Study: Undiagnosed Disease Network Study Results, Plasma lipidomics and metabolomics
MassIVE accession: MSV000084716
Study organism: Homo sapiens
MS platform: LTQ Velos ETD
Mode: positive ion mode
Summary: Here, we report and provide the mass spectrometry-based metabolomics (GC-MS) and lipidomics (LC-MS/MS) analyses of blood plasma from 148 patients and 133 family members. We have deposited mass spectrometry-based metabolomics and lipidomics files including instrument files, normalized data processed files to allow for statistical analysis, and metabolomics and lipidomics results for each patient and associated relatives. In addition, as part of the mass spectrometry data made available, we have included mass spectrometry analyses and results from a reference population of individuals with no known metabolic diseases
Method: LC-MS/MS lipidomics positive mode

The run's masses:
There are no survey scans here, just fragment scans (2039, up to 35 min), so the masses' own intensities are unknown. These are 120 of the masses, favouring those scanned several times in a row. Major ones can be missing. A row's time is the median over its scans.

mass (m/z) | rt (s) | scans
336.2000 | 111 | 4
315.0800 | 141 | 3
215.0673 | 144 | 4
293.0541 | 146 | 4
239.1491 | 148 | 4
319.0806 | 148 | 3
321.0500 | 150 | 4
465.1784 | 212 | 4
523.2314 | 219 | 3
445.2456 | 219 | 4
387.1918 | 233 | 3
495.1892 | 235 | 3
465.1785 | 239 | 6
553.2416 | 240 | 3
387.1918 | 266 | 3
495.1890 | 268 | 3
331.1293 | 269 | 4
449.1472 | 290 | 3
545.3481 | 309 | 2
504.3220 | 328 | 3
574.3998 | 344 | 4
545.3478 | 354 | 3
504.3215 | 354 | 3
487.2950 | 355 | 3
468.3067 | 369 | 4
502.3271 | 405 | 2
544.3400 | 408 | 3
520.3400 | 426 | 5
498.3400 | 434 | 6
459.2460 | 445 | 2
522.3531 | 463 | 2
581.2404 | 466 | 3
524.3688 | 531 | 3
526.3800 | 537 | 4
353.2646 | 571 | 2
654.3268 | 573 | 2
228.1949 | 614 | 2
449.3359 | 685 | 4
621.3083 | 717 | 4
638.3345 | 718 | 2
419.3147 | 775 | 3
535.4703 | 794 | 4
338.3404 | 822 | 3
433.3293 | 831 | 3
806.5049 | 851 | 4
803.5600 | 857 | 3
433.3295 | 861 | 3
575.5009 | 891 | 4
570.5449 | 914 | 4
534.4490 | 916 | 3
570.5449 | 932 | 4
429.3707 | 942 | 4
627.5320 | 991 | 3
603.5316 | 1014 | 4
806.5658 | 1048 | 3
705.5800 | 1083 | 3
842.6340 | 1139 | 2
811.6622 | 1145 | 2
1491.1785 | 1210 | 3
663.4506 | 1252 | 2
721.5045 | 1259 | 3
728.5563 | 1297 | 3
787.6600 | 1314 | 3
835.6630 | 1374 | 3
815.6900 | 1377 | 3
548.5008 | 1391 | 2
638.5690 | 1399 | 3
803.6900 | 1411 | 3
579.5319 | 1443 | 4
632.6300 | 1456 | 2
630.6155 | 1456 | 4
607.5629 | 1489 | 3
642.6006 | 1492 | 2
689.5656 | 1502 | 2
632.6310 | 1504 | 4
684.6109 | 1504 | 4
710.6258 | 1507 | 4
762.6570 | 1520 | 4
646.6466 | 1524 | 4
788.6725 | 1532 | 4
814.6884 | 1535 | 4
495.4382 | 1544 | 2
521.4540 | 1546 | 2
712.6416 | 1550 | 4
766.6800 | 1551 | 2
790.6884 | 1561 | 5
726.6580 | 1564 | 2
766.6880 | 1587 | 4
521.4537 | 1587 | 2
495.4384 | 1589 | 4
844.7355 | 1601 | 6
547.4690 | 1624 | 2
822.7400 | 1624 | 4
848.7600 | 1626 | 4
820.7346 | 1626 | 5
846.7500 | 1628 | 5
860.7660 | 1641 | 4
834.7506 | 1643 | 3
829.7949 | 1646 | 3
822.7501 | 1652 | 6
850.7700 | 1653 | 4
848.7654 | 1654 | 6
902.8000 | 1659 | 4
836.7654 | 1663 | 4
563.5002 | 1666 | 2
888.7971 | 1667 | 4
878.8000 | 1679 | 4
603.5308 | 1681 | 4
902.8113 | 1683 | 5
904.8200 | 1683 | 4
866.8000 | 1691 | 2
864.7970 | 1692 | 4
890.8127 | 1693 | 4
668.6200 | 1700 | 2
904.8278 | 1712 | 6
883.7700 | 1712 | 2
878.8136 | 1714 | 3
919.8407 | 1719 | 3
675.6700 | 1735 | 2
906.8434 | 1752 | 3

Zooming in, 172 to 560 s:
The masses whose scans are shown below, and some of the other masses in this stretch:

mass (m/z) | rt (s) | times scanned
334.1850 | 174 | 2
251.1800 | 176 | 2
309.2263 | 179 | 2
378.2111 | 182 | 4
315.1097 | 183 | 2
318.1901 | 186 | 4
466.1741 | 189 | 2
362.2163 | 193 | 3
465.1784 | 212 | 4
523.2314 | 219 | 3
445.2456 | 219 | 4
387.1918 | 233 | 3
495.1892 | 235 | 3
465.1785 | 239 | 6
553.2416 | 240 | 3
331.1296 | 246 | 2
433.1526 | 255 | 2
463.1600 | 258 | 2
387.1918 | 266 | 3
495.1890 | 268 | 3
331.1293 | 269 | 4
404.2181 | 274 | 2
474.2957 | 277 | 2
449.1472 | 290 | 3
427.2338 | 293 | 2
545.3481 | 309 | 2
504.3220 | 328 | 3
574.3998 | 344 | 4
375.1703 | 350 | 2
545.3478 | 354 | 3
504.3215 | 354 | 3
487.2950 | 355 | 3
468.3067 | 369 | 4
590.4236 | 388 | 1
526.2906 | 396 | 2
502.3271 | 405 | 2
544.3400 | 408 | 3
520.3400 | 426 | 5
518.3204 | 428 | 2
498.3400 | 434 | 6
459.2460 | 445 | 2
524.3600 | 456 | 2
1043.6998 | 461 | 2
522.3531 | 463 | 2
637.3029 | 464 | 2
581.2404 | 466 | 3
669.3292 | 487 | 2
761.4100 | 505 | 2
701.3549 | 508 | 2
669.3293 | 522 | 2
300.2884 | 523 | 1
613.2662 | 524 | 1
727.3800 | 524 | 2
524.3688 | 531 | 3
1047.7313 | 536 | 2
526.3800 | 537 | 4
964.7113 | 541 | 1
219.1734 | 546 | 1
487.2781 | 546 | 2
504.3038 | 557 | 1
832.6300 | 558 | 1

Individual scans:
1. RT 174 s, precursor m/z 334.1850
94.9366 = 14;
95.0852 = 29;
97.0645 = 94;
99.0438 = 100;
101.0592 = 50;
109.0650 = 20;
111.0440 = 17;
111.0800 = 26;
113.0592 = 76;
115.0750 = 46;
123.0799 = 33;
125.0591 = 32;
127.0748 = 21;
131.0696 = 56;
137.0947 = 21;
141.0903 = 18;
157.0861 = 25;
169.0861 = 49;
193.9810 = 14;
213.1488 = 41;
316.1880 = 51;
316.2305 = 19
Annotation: C15H28NO7+; most likely C15H24O7 as [M+NH4]+. No structure assigned. A better scan would help confirm this. Estimated probability 0.74.
Fragment ions: 95.0852: C7H11+; 97.0645: C6H9O+; 99.0438: C5H7O2+; 101.0592: C5H9O2+; 109.0650: C7H9O+; 111.0440: C6H7O2+; 111.0800: C7H11O+; 113.0592: C6H9O2+; 115.0750: C6H11O2+; 123.0799: C8H11O+; 125.0591: C7H9O2+; 127.0748: C7H11O2+; 131.0696: C6H11O3+; 141.0903: C8H13O2+ (loss of C7H15NO5); 157.0861: C8H13O3+ (loss of C7H15NO4); 169.0861: C9H13O3+ (loss of C6H15NO4); 213.1488: C12H21O3+ (loss of C3H7NO4)

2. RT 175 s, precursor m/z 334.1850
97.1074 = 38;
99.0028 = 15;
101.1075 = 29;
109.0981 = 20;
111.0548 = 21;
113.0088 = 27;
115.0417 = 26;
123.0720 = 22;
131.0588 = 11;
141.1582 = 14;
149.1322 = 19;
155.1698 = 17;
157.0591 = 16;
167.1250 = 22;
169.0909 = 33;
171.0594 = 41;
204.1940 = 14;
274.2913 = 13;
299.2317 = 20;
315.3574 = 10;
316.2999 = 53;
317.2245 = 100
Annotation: Ion formula C15H28NO7+; adduct and structure open. A better scan would help confirm this. Much of the strong signal is not assigned to this ion.

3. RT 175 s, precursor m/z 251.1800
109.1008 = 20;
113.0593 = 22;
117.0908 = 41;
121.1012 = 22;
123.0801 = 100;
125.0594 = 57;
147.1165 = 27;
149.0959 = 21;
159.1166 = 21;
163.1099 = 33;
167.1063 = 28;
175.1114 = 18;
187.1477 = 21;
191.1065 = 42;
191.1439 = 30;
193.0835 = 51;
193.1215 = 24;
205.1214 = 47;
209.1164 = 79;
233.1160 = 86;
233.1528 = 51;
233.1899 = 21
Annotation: Low-mass fragments fit 159.1166 C12H15+, 147.1165 C11H15+, 121.1012 C9H13+, 117.0908 C6H13O2+.

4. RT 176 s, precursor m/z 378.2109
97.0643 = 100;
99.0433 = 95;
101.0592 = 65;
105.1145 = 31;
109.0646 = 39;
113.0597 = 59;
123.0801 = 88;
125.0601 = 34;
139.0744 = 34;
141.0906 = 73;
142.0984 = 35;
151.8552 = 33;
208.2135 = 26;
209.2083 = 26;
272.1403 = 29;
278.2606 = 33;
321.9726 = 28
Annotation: Ion formula probably C17H32NO8+. A better scan would help confirm this. Estimated probability 0.73.
Fragment ions: 97.0643: C6H9O+; 99.0433: C5H7O2+; 101.0592: C5H9O2+; 109.0646: C7H9O+; 113.0597: C6H9O2+; 123.0801: C8H11O+; 125.0601: C7H9O2+; 139.0744: C8H11O2+; 141.0906: C8H13O2+

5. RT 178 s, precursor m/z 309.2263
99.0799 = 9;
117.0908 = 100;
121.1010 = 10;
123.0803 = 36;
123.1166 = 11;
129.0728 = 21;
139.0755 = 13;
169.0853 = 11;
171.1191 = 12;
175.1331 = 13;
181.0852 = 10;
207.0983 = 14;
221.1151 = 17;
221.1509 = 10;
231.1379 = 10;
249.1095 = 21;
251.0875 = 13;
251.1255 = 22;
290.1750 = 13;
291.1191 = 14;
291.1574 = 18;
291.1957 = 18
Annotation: Ion formula probably C15H33O6+. A better scan would help confirm this.

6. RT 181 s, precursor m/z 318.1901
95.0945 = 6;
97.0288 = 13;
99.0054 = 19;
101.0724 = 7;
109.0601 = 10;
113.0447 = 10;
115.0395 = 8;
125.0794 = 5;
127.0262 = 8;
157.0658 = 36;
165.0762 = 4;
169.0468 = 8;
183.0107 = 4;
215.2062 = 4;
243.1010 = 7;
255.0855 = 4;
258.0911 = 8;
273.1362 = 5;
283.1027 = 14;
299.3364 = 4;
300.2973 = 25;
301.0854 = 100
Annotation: Ion formula C15H28NO6+; adduct and structure open. A better scan would help confirm this. Much of the strong signal is not assigned to this ion.

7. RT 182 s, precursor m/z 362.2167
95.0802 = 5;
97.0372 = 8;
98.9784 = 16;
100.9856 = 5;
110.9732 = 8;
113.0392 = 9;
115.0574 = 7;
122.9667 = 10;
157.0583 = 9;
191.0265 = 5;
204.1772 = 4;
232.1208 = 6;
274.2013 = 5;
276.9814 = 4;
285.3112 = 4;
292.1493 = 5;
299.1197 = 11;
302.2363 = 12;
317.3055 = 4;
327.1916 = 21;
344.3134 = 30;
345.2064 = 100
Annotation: Ion formula probably C17H32NO7+. A better scan would help confirm this. Much of the strong signal is not assigned to this ion.

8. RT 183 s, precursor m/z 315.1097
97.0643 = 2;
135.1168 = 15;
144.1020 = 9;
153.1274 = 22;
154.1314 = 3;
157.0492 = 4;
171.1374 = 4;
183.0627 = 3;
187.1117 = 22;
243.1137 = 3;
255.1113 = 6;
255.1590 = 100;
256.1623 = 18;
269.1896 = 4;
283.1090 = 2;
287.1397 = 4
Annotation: Low-mass fragments fit 153.1274 C10H17O+, 144.1020 C7H14NO2+, 135.1168 C10H15+.

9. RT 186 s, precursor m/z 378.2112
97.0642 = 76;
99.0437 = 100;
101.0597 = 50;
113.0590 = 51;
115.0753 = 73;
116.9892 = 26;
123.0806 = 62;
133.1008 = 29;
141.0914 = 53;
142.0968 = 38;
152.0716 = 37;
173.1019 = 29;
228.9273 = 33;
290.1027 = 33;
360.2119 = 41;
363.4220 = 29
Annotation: Ion formula probably C17H32NO8+. A better scan would help confirm this. Estimated probability 0.74.
Fragment ions: 97.0642: C6H9O+; 99.0437: C5H7O2+; 101.0597: C5H9O2+; 113.0590: C6H9O2+; 115.0753: C6H11O2+; 123.0806: C8H11O+; 133.1008: C10H13+; 141.0914: C8H13O2+

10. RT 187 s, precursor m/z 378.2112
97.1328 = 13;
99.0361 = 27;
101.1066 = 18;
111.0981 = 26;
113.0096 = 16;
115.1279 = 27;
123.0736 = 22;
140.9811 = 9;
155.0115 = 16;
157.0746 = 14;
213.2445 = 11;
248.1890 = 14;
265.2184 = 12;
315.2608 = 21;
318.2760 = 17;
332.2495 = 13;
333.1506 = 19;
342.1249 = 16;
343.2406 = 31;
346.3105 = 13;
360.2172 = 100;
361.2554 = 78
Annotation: Ion formula probably C17H32NO8+. A better scan would help confirm this. Much of the strong signal is not assigned to this ion.

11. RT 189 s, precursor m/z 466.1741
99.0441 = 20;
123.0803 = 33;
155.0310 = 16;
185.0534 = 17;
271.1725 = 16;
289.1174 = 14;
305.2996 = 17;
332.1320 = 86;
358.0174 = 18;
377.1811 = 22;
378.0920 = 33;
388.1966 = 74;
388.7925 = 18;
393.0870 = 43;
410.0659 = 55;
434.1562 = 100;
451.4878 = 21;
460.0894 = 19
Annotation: Low-mass fragments fit 123.0803 C8H11O+, 99.0441 C5H7O2+.

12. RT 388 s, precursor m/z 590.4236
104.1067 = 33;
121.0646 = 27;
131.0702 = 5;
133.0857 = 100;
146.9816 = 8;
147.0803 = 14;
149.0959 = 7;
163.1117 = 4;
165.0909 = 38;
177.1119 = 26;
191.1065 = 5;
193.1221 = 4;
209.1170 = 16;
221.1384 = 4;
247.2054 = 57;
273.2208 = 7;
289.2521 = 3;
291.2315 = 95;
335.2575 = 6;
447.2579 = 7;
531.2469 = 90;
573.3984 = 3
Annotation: Ion formula C31H60NO9+; adduct and structure open. Estimated probability 0.98.
Fragment ions: 121.0646: C8H9O+; 131.0702: C6H11O3+; 147.0803: C10H11O+; 149.0959: C10H13O+; 163.1117: C11H15O+; 165.0909: C10H13O2+; 191.1065: C12H15O2+; 209.1170: C12H17O3+; 247.2054: C17H27O+; 273.2208: C19H29O+; 291.2315: C19H31O2+; 447.2579: C22H39O9+ (loss of C9H21N)

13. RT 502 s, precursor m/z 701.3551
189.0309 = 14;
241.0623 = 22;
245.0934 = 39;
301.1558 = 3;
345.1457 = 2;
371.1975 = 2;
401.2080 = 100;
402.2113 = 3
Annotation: Ion formula probably C35H59O10P2+. Estimated probability 0.75.
Fragment ions: 189.0309: C7H10O4P+; 241.0623: C11H14O4P+; 245.0934: C11H18O4P+; 401.2080: C20H34O6P+

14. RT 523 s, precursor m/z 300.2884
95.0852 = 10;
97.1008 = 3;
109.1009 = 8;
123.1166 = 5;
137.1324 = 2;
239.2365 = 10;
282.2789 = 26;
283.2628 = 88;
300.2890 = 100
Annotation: Likely Palmitoylethanolamide, CCCCCCCCCCCCCCCC(=O)NCCO or a close isomer (C18H37NO2, [M+H]+). Estimated probability 0.75.
Fragment ions: 95.0852: C7H11+; 109.1009: C8H13+; 123.1166: C9H15+; 239.2365: C16H31O+ (loss of C2H7NO); 282.2789: C18H36NO+ (loss of H2O); 283.2628: C18H35O2+ (loss of NH3); 300.2890: C18H38NO2+ (precursor)

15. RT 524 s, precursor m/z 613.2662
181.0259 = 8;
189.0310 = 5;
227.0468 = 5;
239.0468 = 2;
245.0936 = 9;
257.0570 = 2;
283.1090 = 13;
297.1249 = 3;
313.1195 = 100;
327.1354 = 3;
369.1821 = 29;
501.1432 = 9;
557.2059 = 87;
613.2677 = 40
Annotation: Formula candidates: C30H47O9P2+, score 0.37. Mass differences fit C4H8 to 557.2059.

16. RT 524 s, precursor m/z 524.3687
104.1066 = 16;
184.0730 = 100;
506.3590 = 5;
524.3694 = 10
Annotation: LPC 18:0, C26H54NO7P, [M+H]+; lysophosphatidylcholine by its class-specific fragments. Branching and the place of the chain on the backbone are not determined.
Fragment ions: 104.1066: C5H14NO+; 184.0730: C5H15NO4P+; 506.3590: C26H53NO6P+ (loss of H2O); 524.3694: C26H55NO7P+ (precursor)

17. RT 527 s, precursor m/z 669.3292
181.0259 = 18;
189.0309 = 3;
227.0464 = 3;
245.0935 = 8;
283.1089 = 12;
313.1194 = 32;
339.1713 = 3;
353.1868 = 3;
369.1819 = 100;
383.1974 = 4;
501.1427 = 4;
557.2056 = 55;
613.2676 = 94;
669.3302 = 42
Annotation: Formula candidates: C34H55O9P2+, score 0.10. Mass differences fit C4H8 to 613.2676.

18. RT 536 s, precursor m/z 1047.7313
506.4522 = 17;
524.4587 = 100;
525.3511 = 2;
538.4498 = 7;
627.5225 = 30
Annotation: This mass peaks at the same time as that of scan 16, and together they fit one molecule, C26H54NO7P, as [M+H]+ there and [2M+H]+ here. So this ion is probably C52H109N2O14P2+.

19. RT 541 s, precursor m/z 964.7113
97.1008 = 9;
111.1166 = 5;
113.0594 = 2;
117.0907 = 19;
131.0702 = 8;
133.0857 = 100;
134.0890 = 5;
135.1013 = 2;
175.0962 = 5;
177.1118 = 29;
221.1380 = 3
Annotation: C48H102NO17+; most likely C48H98O17 as [M+NH4]+. No structure assigned. Estimated probability 0.83.
Fragment ions: 97.1008: C7H13+; 111.1166: C8H15+; 117.0907: C6H13O2+; 131.0702: C6H11O3+; 133.0857: C6H13O3+; 175.0962: C8H15O4+; 177.1118: C8H17O4+
Chance of each structure for C48H98O17 [M+NH4]+: CCCCCCCCCCCCCCCCOCCOCCOCCOCCOCCOCCOCCOCCOCCOCCOCCOCCOCCOCCOCCOCCO: 0.47; none of these: 0.53

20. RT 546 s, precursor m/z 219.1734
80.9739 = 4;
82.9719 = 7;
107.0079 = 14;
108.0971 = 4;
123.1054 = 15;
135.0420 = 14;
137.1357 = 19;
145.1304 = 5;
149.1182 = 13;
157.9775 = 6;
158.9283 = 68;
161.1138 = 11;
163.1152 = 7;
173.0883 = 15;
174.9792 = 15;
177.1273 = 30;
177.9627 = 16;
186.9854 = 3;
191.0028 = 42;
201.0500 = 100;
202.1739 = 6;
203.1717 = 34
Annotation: Ion formula C15H23O+; adduct and structure open. A better scan would help confirm this. Much of the strong signal is not assigned to this ion.

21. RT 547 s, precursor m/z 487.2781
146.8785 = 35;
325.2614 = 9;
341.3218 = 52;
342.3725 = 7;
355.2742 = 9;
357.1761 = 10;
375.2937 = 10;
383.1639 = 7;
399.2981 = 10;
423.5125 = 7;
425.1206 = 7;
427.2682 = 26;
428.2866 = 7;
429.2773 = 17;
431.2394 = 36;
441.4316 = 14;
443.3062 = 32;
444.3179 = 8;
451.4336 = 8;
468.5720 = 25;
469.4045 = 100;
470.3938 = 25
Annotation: Ion formula probably C23H45NaO7P+. A better scan would help confirm this. Much of the strong signal is not assigned to this ion.

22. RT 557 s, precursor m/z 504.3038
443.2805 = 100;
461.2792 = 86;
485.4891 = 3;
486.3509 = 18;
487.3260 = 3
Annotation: Ion formula probably C23H48NNaO7P+. A better scan would help confirm this. Much of the strong signal is not assigned to this ion.

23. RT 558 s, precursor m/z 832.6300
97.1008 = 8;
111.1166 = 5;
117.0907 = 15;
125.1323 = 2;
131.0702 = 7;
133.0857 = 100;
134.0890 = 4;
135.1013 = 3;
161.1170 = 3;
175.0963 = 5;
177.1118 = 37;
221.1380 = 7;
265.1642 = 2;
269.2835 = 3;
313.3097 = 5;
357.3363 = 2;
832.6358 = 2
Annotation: Tentatively CCCCCCCCCCCCCCCCOCCOCCOCCOCCOCCOCCOCCOCCOCCOCCOCCOCCOCCO or a related isomer (C42H86O14, [M+NH4]+). Estimated probability 0.56. Class: Organooxygen compounds.
Fragment ions: 97.1008: C7H13+; 111.1166: C8H15+; 117.0907: C6H13O2+; 131.0702: C6H11O3+; 133.0857: C6H13O3+; 175.0963: C8H15O4+; 177.1118: C8H17O4+; 221.1380: C10H21O5+; 313.3097: C20H41O2+; 832.6358: C42H90NO14+ (precursor)

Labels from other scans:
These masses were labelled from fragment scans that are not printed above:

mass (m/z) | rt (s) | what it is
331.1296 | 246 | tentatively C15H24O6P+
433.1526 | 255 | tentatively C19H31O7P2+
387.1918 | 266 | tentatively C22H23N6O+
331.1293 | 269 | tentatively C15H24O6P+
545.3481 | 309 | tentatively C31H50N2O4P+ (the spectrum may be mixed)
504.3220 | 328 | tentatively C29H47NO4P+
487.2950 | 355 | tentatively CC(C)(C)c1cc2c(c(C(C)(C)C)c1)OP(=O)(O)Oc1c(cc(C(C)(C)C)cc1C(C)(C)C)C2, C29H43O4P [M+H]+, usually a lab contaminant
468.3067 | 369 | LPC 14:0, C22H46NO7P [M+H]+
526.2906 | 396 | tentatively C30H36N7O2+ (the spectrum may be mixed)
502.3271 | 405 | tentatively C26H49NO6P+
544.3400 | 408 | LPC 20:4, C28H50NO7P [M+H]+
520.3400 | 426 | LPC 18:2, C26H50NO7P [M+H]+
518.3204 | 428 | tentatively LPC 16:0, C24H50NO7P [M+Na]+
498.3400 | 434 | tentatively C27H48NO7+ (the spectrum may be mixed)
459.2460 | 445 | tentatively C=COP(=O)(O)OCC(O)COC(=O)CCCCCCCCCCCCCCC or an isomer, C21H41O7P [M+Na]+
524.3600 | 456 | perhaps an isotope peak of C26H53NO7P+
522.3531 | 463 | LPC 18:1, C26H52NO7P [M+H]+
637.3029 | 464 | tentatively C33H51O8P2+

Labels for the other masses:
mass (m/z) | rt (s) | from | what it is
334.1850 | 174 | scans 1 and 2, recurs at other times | probably C15H24O7 [M+NH4]+ (perhaps background, or a peak's tail)
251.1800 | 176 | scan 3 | unknown
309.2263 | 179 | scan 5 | tentatively C15H33O6+
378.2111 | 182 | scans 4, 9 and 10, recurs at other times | tentatively C17H32NO8+ (perhaps background, or a peak's tail)
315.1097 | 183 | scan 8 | unknown
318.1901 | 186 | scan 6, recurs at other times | probably C15H28NO6+ (the spectrum may be mixed) (perhaps background, or a peak's tail)
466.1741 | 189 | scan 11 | unknown
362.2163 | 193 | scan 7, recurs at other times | tentatively C17H32NO7+ (the spectrum may be mixed) (perhaps background, or a peak's tail)
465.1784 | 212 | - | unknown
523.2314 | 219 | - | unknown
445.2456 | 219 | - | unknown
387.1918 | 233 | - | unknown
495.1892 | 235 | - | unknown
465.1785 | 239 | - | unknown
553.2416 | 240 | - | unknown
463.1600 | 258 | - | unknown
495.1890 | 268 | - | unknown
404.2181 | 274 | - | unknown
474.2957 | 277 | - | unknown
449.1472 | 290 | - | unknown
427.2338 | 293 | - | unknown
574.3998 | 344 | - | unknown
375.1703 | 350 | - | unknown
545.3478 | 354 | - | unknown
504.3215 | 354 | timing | probably [M+NH4]+ of the molecule that gives 487.2950 (C29H43O4P), usually a lab contaminant
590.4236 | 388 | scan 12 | C31H60NO9+
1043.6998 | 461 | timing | probably [2M+H]+ of the molecule that gives 522.3531 (LPC 18:1)
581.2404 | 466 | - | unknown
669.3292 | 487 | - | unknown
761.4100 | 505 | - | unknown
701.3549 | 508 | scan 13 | tentatively C35H59O10P2+
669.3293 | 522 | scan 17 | unknown
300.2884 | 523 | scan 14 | likely Palmitoylethanolamide or an isomer, C18H37NO2 [M+H]+
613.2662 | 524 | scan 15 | unknown
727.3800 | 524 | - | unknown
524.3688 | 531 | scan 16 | LPC 18:0, C26H54NO7P [M+H]+
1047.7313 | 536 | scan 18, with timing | probably [2M+H]+ of the molecule that gives 524.3688 (LPC 18:0)
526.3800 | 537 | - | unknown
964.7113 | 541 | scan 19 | probably C48H98O17 [M+NH4]+
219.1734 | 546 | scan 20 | probably C15H23O+ (the spectrum may be mixed)
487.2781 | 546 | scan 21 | tentatively C23H45NaO7P+ (the spectrum may be mixed)
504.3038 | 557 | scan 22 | tentatively C23H48NNaO7P+ (the spectrum may be mixed)
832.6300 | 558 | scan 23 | tentatively CCCCCCCCCCCCCCCCOCCOCCOCCOCCOCCOCCOCCOCCOCCOCCOCCOCCOCCO or an isomer, C42H86O14 [M+NH4]+, usually a lab contaminant

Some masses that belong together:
- At 355 s, 2 masses probably come from one molecule, tentatively CC(C)(C)c1cc2c(c(C(C)(C)C)c1)OP(=O)(O)Oc1c(cc(C(C)(C)C)cc1C(C)(C)C)C2 (C29H43O4P), usually a lab contaminant: 487.2950 [M+H]+ and 504.3215 [M+NH4]+.
- At 463 s, 2 masses probably come from one molecule, LPC 18:1 (C26H52NO7P): 522.3531 [M+H]+ and 1043.6998 [2M+H]+.
- At 531 s, 2 masses probably come from one molecule, LPC 18:0 (C26H54NO7P): 524.3688 [M+H]+ and 1047.7313 [2M+H]+.